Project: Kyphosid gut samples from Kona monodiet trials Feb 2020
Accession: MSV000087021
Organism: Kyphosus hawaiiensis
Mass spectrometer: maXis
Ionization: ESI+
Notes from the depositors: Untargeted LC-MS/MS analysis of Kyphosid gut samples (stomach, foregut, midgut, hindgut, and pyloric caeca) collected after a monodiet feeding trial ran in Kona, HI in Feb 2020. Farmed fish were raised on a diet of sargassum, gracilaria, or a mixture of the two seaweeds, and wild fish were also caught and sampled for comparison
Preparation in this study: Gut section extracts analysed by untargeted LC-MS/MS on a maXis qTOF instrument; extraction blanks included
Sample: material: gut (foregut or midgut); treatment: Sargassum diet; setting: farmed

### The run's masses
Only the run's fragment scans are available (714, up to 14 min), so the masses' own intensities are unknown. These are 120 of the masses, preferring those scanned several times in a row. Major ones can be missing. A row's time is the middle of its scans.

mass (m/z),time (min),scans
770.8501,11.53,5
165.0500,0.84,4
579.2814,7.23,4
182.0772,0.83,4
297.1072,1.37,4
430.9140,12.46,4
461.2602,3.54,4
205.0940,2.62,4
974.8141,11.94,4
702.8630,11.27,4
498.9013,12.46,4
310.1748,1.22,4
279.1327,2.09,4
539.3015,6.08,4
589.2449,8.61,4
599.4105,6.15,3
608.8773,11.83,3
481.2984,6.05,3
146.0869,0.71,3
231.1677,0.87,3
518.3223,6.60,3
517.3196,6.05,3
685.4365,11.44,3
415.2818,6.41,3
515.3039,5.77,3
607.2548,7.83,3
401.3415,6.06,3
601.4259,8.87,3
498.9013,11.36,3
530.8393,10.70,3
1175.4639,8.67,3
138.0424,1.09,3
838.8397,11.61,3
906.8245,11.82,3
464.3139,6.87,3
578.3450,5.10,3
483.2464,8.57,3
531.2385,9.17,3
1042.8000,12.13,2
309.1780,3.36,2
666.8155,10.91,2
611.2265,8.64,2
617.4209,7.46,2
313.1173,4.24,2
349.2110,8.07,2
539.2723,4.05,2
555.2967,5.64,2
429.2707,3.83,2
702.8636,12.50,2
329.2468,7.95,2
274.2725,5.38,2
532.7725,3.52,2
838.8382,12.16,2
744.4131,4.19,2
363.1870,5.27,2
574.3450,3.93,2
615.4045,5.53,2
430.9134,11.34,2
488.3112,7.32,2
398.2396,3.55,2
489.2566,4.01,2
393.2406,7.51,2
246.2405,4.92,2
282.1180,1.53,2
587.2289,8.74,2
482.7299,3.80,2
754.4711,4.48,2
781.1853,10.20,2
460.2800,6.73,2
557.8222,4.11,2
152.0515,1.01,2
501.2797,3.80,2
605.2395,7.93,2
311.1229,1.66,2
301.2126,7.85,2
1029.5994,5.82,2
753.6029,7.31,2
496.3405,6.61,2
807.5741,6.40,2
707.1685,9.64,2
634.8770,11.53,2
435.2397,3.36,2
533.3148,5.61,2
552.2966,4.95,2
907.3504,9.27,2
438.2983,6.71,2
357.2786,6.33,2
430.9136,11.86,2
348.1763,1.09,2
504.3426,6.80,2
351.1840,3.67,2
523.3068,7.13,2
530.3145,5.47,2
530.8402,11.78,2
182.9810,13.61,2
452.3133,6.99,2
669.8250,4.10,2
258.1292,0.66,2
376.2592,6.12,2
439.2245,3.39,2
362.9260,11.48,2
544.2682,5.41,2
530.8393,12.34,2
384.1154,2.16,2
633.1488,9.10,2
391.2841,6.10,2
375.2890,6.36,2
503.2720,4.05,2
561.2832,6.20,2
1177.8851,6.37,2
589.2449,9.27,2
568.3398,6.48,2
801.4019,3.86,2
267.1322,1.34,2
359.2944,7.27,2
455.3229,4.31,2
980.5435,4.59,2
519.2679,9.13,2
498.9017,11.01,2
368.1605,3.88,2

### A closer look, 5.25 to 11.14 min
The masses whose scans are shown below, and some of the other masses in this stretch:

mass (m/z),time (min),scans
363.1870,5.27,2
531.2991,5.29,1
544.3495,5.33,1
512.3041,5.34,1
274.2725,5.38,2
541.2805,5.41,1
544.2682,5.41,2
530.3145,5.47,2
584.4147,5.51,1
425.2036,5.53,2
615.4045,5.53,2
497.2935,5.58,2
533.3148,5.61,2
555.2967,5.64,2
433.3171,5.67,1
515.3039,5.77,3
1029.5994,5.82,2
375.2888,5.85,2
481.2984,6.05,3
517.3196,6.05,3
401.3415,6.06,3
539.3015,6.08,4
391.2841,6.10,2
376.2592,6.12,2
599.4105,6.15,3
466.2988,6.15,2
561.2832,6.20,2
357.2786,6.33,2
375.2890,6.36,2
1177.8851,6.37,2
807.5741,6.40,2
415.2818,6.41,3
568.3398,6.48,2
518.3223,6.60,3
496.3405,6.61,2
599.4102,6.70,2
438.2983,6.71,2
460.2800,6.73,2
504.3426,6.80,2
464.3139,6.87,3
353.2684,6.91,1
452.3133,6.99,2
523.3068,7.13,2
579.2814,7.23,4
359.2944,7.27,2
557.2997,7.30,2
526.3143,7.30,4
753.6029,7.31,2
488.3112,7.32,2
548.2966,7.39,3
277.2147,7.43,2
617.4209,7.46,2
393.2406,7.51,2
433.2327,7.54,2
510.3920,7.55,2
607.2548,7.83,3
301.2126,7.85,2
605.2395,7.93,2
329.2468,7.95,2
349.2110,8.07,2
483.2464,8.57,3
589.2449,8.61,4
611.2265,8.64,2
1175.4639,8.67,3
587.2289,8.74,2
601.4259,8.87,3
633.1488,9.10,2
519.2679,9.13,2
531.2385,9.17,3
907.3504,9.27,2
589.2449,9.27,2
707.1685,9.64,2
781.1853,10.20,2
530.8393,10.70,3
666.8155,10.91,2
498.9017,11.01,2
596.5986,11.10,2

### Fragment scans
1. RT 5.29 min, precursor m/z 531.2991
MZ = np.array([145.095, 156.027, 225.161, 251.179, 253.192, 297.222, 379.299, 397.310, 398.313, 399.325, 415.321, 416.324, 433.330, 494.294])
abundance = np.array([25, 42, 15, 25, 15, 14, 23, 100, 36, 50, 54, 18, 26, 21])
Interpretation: Composition C27H47O8S+; not identified further.

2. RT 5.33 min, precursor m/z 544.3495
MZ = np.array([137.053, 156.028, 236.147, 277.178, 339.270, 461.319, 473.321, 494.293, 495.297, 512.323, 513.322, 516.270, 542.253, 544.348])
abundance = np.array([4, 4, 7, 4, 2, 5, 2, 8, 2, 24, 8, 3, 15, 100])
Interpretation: Neutral losses: CH4O to 512.323. No formula scored well. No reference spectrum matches.

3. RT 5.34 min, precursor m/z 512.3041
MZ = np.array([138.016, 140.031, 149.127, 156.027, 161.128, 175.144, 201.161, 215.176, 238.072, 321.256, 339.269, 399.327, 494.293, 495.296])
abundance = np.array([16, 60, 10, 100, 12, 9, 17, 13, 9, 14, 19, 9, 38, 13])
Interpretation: Ion formula probably C27H46NO6S+.

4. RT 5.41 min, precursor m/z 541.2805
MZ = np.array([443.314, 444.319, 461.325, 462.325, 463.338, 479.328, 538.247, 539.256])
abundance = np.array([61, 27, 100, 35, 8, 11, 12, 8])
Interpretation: [M+Na]+ of C26H46O8S; probably CC(CCC(CCO)OS(=O)(=O)O)C1CCC2C3C(O)CC4CC(O)CCC4(C)C3CC(O)C12C or a near isomer. Confidence 0.76. Likely class: Steroids and steroid derivatives.
Peaks: 443.314 C26H44NaO4+ loss of H2O4S; 461.325 C26H46NaO5+ loss of SO3

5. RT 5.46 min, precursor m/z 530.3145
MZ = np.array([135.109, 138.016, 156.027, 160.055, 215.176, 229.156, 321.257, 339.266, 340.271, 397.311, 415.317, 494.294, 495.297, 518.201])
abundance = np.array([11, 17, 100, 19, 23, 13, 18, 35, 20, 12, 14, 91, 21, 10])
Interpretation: C27H48NO7S+; most likely C27H47NO7S as [M+H]+. No structure assigned. Confidence 0.87. Likely class: Steroids and steroid derivatives. This scan alone may not settle the call.
Peaks: 321.257 C24H33+; 494.294 C27H44NO5S+ loss of 2 H2O
Ranked candidates for C27H47NO7S [M+H]+: CC(CCC(=O)NC(CO)CS(=O)(=O)O)C1CCC2C3CCC4CC(O)CCC4(C)C3CC(O)C12C: 0.11; CC(CCC(=O)NC(CO)CS(=O)(=O)O)C1CCC2C3C(O)CC4CC(O)CCC4(C)C3CCC12C (in silico): 0.06; CC(CCC(=O)NCC(O)CS(=O)(=O)O)C1CCC2C3C(O)CC4CC(O)CCC4(C)C3CCC12C (in silico): 0.03; not listed: 0.80

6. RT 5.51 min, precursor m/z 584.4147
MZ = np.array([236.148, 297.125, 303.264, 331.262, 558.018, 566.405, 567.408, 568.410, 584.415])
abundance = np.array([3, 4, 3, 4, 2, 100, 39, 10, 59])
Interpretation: C32H58NO8+; most likely C32H57NO8 as [M+H]+. No structure assigned. Confidence 0.74.
Peaks: 566.405 C32H56NO7+ loss of H2O; 584.415 C32H58NO8+ (precursor)

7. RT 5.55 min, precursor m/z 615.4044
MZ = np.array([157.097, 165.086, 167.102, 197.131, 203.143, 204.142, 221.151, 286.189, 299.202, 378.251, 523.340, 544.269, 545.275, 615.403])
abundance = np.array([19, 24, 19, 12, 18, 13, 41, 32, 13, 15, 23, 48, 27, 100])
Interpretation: By mass alone: 157.097 C7H13N2O2+. No formula scored well. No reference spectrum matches.

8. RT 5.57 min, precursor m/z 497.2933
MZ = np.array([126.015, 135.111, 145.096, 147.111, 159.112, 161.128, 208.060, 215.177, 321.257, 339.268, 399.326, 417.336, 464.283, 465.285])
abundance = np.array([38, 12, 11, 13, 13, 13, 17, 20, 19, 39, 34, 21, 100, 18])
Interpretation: Composition C27H45O6S+; not identified further. This scan alone may not settle the call. Some main peaks are unassigned, so the spectrum may be mixed.

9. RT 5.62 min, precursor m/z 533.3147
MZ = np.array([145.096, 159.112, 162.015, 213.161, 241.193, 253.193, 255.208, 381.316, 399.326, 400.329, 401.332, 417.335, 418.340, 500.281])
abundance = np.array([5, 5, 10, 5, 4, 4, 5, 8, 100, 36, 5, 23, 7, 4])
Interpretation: Composition C27H49O8S+; not identified further. This scan alone may not settle the call.

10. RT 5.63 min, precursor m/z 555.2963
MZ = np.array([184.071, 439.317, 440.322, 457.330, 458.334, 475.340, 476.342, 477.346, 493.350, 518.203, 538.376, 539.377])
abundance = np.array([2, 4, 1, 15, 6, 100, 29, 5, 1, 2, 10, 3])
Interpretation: C27H48NaO8S+; most likely C27H48O8S as [M+Na]+. No structure assigned. Confidence 0.90. Likely class: Steroids and steroid derivatives. This scan alone may not settle the call.
Peaks: 457.330 C27H46NaO4+ loss of H2O4S; 475.340 C27H48NaO5+ loss of SO3

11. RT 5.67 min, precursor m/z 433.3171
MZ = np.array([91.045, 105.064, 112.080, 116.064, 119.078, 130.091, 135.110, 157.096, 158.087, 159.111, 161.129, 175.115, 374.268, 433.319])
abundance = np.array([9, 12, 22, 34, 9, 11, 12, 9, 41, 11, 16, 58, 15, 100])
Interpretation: Ion formula probably C24H41N4O3+. Some main peaks are unassigned, so the spectrum may be mixed.

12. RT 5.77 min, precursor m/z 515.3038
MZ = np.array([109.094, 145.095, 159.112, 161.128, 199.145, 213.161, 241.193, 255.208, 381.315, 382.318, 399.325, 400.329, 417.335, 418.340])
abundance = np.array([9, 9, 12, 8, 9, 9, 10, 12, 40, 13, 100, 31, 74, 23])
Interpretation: Composition C27H47O7S+; not identified further. This scan alone may not settle the call.

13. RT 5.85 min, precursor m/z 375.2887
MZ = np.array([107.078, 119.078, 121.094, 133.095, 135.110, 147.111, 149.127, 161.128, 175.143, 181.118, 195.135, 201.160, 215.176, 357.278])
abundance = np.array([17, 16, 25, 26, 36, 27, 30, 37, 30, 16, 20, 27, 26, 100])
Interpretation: Composition C24H39O3+; not identified further. Some main peaks are unassigned, so the spectrum may be mixed.

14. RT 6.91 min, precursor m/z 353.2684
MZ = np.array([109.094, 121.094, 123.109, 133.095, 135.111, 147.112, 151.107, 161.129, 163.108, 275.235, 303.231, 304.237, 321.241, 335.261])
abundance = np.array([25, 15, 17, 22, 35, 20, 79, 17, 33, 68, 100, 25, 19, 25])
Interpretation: Ion formula probably C21H37O4+. Some main peaks are unassigned, so the spectrum may be mixed.

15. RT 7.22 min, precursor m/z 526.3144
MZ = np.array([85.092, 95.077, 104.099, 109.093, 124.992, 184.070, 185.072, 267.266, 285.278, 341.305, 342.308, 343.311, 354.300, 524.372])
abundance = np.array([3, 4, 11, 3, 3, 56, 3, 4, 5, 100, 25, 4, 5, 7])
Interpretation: Composition C24H49NO9P+; not identified further. Confidence 0.98. Likely class: Glycerophospholipids. This scan alone may not settle the call.
Peaks: 285.278 C18H37O2+; 341.305 C21H41O3+; 354.300 C21H40NO3+

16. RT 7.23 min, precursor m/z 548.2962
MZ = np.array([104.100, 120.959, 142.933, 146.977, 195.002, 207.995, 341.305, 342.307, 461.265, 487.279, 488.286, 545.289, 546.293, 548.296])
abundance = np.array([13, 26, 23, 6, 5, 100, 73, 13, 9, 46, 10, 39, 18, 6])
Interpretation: Composition C24H48NNaO9P+; not identified further.

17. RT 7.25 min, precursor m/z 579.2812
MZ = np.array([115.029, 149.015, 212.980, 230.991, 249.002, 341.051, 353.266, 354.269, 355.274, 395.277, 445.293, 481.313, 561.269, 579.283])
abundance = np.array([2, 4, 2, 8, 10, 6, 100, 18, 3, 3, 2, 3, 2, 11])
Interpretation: Probably SQMG 16:0, C25H48O11S, as [M+Na]+. Confidence 0.75.
Peaks: 341.051 C9H18NaO10S+; 353.266 C19H38NaO4+; 579.283 C25H48NaO11S+ (precursor)

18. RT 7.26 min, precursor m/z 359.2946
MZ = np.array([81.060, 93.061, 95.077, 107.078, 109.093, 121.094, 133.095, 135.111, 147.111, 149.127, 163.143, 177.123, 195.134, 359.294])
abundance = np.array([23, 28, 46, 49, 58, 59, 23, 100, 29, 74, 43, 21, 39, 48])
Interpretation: Composition C24H39O2+; not identified further. Some main peaks are unassigned, so the spectrum may be mixed.

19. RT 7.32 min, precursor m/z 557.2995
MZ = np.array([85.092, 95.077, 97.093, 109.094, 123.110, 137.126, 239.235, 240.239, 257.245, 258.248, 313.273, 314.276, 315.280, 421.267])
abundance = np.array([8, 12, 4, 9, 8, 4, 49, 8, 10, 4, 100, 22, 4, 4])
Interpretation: Appears at about the same time as scan 17, and together they fit one molecule, C25H48O11S, as [M+Na]+ there and [M+H]+ here. Tentatively the lipid SQMG 16:0 (C25H48O11S, [M+H]+). This scan alone may not settle the call. Confidence 0.59.
Peaks: 313.273 C19H37O3+

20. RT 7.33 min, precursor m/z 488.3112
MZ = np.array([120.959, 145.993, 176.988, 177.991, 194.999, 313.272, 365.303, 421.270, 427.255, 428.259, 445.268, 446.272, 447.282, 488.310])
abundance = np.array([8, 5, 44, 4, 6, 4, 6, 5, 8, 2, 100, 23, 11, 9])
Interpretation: Tentatively the lipid LPE O-18:1 (C23H48NO6P, [M+Na]+). This scan alone may not settle the call. Confidence 0.67.
Peaks: 365.303 C21H42NaO3+; 445.268 C21H43NaO6P+ loss of C2H5N; 488.310 C23H48NNaO6P+ (precursor)

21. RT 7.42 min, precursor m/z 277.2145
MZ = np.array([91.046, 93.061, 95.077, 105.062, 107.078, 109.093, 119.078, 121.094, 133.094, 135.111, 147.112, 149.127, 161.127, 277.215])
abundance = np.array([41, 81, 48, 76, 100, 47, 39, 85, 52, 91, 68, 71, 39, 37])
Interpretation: No formula scored well. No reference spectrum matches.

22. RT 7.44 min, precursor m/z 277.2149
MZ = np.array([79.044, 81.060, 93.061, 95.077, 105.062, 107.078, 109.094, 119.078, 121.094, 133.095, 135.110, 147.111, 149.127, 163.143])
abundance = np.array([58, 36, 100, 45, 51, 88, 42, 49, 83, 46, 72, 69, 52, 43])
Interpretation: Ion formula probably C18H29O2+. This scan alone may not settle the call. Some main peaks are unassigned, so the spectrum may be mixed.

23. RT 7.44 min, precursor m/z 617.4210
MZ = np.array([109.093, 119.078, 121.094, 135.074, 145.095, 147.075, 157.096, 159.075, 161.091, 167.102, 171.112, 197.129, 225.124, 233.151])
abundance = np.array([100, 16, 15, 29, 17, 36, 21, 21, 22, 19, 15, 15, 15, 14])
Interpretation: Composition C40H57O5+; not identified further. This ion alone may not settle the call. Some main peaks are unassigned, so the spectrum may be mixed.

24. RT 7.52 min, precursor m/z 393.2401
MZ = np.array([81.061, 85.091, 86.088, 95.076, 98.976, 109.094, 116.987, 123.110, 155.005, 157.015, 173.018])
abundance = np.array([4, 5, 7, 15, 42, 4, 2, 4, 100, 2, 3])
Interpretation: Composition C19H38O6P+; not identified further. This scan alone may not settle the call.

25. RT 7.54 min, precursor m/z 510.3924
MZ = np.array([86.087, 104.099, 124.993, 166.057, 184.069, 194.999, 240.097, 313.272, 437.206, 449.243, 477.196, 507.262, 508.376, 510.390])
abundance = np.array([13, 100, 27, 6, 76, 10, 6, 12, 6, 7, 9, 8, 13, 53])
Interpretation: Composition C26H57NO6P+; not identified further. Some main peaks are unassigned, so the spectrum may be mixed.

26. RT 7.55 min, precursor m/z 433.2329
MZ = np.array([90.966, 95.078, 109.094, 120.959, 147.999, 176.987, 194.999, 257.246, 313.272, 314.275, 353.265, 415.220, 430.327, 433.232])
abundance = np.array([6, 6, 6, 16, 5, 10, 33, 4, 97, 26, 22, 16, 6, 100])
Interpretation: Composition C19H39NaO7P+; not identified further.

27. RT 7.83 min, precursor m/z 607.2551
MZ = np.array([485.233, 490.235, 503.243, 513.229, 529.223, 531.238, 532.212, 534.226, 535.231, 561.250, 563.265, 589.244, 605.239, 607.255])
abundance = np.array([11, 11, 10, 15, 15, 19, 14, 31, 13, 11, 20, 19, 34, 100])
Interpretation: C35H35N4O6+; most likely C35H34N4O6 as [M+H]+. No structure assigned. Confidence 0.98. Likely class: Tetrapyrroles and derivatives.
Peaks: 529.223 C33H29N4O3+ loss of C2H6O3; 531.238 C33H31N4O3+ loss of C2H4O3; 532.212 C34H30NO5+ loss of CH5N3O; 561.250 C34H33N4O4+ loss of CH2O2; 563.265 C34H35N4O4+ loss of CO2; 589.244 C35H33N4O5+ loss of H2O; 607.255 C35H35N4O6+ (precursor)
Ranked candidates for C35H34N4O6 [M+H]+: C=Cc1c(C)c2cc3nc(cc4[nH]c(cc5nc(cc1[nH]2)C(C)=C5CCC(=O)O)c(C)c4C=CC(=O)O)C(CCC(=O)O)=C3C: 0.29; C=CC1=C(C)C2=NC1=CC1=NC(=CC3=NC(=C(CC(=O)OC)C4=NC(=C2)C(C)=C4CCC(=O)O)C(C(=O)O)=C3C)C(CC)=C1C (in silico): 0.05; not listed: 0.66

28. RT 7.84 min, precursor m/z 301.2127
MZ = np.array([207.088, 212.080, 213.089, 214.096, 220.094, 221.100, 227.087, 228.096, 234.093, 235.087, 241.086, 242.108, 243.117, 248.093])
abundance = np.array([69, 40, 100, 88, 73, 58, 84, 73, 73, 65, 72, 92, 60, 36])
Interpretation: Ion formula probably C18H30NaO2+. This ion alone may not settle the call. Some main peaks are unassigned, so the spectrum may be mixed.

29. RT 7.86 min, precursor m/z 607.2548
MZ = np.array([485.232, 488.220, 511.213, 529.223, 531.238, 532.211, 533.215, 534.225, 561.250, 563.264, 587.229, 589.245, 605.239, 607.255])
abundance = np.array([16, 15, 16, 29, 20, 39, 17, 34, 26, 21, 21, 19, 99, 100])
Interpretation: C35H35N4O6+; most likely C35H34N4O6 as [M+H]+. No structure assigned. Confidence 0.98. Likely class: Tetrapyrroles and derivatives.
Peaks: 529.223 C33H29N4O3+ loss of C2H6O3; 531.238 C33H31N4O3+ loss of C2H4O3; 534.225 C32H30N4O4+•; 561.250 C34H33N4O4+ loss of CH2O2; 563.264 C34H35N4O4+ loss of CO2; 589.245 C35H33N4O5+ loss of H2O; 607.255 C35H35N4O6+ (precursor)
Ranked candidates for C35H34N4O6 [M+H]+: C=Cc1c(C)c2cc3nc(cc4[nH]c(cc5nc(cc1[nH]2)C(C)=C5CCC(=O)O)c(C)c4C=CC(=O)O)C(CCC(=O)O)=C3C: 0.29; C=CC1=C(C)C2=NC1=CC1=NC(=CC3=NC(=C(CC(=O)OC)C4=NC(=C2)C(C)=C4CCC(=O)O)C(C(=O)O)=C3C)C(CC)=C1C (in silico): 0.05; not listed: 0.66

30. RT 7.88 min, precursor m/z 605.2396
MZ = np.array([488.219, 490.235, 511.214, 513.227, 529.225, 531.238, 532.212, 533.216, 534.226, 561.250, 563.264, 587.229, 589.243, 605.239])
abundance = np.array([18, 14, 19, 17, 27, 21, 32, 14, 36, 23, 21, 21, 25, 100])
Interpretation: C35H33N4O6+; most likely C35H32N4O6 as [M+H]+. No structure assigned. Confidence 0.75. Likely class: Tetrapyrroles and derivatives.
Peaks: 490.235 C31H30N4O2+•; 529.225 C33H29N4O3+ loss of C2H4O3; 531.238 C33H31N4O3+ loss of C2H2O3; 532.212 C34H30NO5+ loss of CH3N3O; 561.250 C34H33N4O4+ loss of CO2; 587.229 C35H31N4O5+ loss of H2O; 605.239 C35H33N4O6+ (precursor)
Ranked candidates for C35H32N4O6 [M+H]+: C=Cc1c(C)c2cc3nc(c4c5[nH]c(cc6nc(cc1[nH]2)C(C)=C6CC)c(C)c5C(=O)C4(O)C(=O)OC)C(C=CC(=O)O)=C3C: 0.16; C=CC1=C(C)C2=CC3=NC(=CC4=NC(=CC5=NC(=CC1=N2)C(C)=C5CCC(=O)O)C(CCC(=O)O)=C4C)C(C)=C3C=CC(=O)O (in silico): 0.08; not listed: 0.76

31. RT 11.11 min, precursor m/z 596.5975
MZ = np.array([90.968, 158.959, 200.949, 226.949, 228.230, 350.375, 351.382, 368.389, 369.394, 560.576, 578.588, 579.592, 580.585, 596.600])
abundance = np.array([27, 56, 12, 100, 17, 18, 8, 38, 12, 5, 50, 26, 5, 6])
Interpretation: Composition C38H78NO3+; not identified further. Some main peaks are unassigned, so the spectrum may be mixed.

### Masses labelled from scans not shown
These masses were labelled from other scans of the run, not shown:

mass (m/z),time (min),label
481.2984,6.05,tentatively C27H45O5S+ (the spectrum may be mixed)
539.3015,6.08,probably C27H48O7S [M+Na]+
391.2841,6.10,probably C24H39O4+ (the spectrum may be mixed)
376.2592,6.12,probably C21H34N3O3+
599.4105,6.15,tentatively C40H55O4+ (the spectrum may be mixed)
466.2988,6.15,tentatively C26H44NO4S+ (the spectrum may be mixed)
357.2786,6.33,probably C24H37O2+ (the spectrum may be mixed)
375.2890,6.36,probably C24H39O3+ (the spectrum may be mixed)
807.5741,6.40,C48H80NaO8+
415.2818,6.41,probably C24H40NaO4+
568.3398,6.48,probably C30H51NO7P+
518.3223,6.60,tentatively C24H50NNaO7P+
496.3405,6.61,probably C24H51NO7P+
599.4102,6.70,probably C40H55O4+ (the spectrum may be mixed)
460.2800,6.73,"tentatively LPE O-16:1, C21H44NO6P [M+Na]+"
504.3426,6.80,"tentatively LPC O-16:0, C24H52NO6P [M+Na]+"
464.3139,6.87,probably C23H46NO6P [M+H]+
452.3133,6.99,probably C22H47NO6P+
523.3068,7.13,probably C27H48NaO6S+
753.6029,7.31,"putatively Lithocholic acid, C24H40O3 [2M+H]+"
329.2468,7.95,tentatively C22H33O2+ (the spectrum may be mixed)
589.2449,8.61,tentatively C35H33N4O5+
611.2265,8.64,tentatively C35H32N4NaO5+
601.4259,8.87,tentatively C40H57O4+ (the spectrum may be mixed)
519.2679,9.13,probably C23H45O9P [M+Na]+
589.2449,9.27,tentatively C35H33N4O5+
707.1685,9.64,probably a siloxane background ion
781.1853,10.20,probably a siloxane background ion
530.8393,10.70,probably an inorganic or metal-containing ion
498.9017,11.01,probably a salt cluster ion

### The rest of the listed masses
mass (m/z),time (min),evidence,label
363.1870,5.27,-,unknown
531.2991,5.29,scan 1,probably C27H47O8S+
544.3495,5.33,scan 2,unknown
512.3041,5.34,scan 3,tentatively C27H46NO6S+
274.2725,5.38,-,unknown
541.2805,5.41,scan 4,"likely CC(CCC(CCO)OS(=O)(=O)O)C1CCC2C3C(O)CC4CC(O)CCC4(C)C3CC(O)C12C or an isomer, C26H46O8S [M+Na]+"
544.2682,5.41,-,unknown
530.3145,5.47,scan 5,probably C27H47NO7S [M+H]+
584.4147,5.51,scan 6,probably C32H57NO8 [M+H]+
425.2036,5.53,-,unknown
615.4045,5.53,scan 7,unknown
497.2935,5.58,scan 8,probably C27H45O6S+ (the spectrum may be mixed)
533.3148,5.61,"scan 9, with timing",probably [M+H]+ of the molecule that gives 555.2967 (C27H48O8S)
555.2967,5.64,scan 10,probably C27H48O8S [M+Na]+
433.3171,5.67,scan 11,tentatively C24H41N4O3+ (the spectrum may be mixed)
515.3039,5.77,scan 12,probably C27H47O7S+
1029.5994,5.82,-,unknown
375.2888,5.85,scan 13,probably C24H39O3+ (the spectrum may be mixed)
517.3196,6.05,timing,probably [M+H]+ of the molecule that gives 539.3015 (C27H48O7S)
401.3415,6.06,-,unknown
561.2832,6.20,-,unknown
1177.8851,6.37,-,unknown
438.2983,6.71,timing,probably [M+H]+ of the molecule that gives 460.2800 (tentatively LPE O-16:1)
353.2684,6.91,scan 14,tentatively C21H37O4+ (the spectrum may be mixed)
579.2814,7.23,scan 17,"likely SQMG 16:0, C25H48O11S [M+Na]+"
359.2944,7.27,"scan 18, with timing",probably [M+H-H2O]+ of the molecule that gives 753.6029 (putatively Lithocholic acid)
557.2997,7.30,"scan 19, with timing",probably [M+H]+ of the molecule that gives 579.2814 (likely SQMG 16:0)
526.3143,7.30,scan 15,probably C24H49NO9P+
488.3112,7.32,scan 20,"tentatively LPE O-18:1, C23H48NO6P [M+Na]+"
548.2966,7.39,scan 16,probably C24H48NNaO9P+
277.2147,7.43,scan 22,tentatively C18H29O2+ (the spectrum may be mixed)
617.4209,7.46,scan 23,probably C40H57O5+ (the spectrum may be mixed)
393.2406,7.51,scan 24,probably C19H38O6P+
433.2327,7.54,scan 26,probably C19H39NaO7P+
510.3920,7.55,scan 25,probably C26H57NO6P+ (the spectrum may be mixed)
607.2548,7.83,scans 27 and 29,probably C35H34N4O6 [M+H]+
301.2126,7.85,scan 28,tentatively C18H30NaO2+ (the spectrum may be mixed)
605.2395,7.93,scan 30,probably C35H32N4O6 [M+H]+
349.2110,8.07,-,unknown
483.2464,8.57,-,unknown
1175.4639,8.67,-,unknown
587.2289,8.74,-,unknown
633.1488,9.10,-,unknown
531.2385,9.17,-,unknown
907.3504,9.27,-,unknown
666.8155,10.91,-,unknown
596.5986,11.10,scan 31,probably C38H78NO3+ (the spectrum may be mixed)

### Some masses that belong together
- At 5.64 min, 2 masses probably come from one molecule, C27H48O8S: 555.2967 [M+Na]+ and 533.3148 [M+H]+.
- At 6.08 min, 2 masses probably come from one molecule, C27H48O7S: 539.3015 [M+Na]+ and 517.3196 [M+H]+.
- At 6.73 min, 2 masses probably come from one molecule, tentatively LPE O-16:1 (C21H44NO6P): 460.2800 [M+Na]+ and 438.2983 [M+H]+.
- At 7.23 min, 2 masses probably come from one molecule, likely SQMG 16:0 (C25H48O11S): 579.2814 [M+Na]+ and 557.2997 [M+H]+.
- At 7.31 min, 2 masses probably come from one molecule, putatively Lithocholic acid (C24H40O3): 753.6029 [2M+H]+ and 359.2944 [M+H-H2O]+.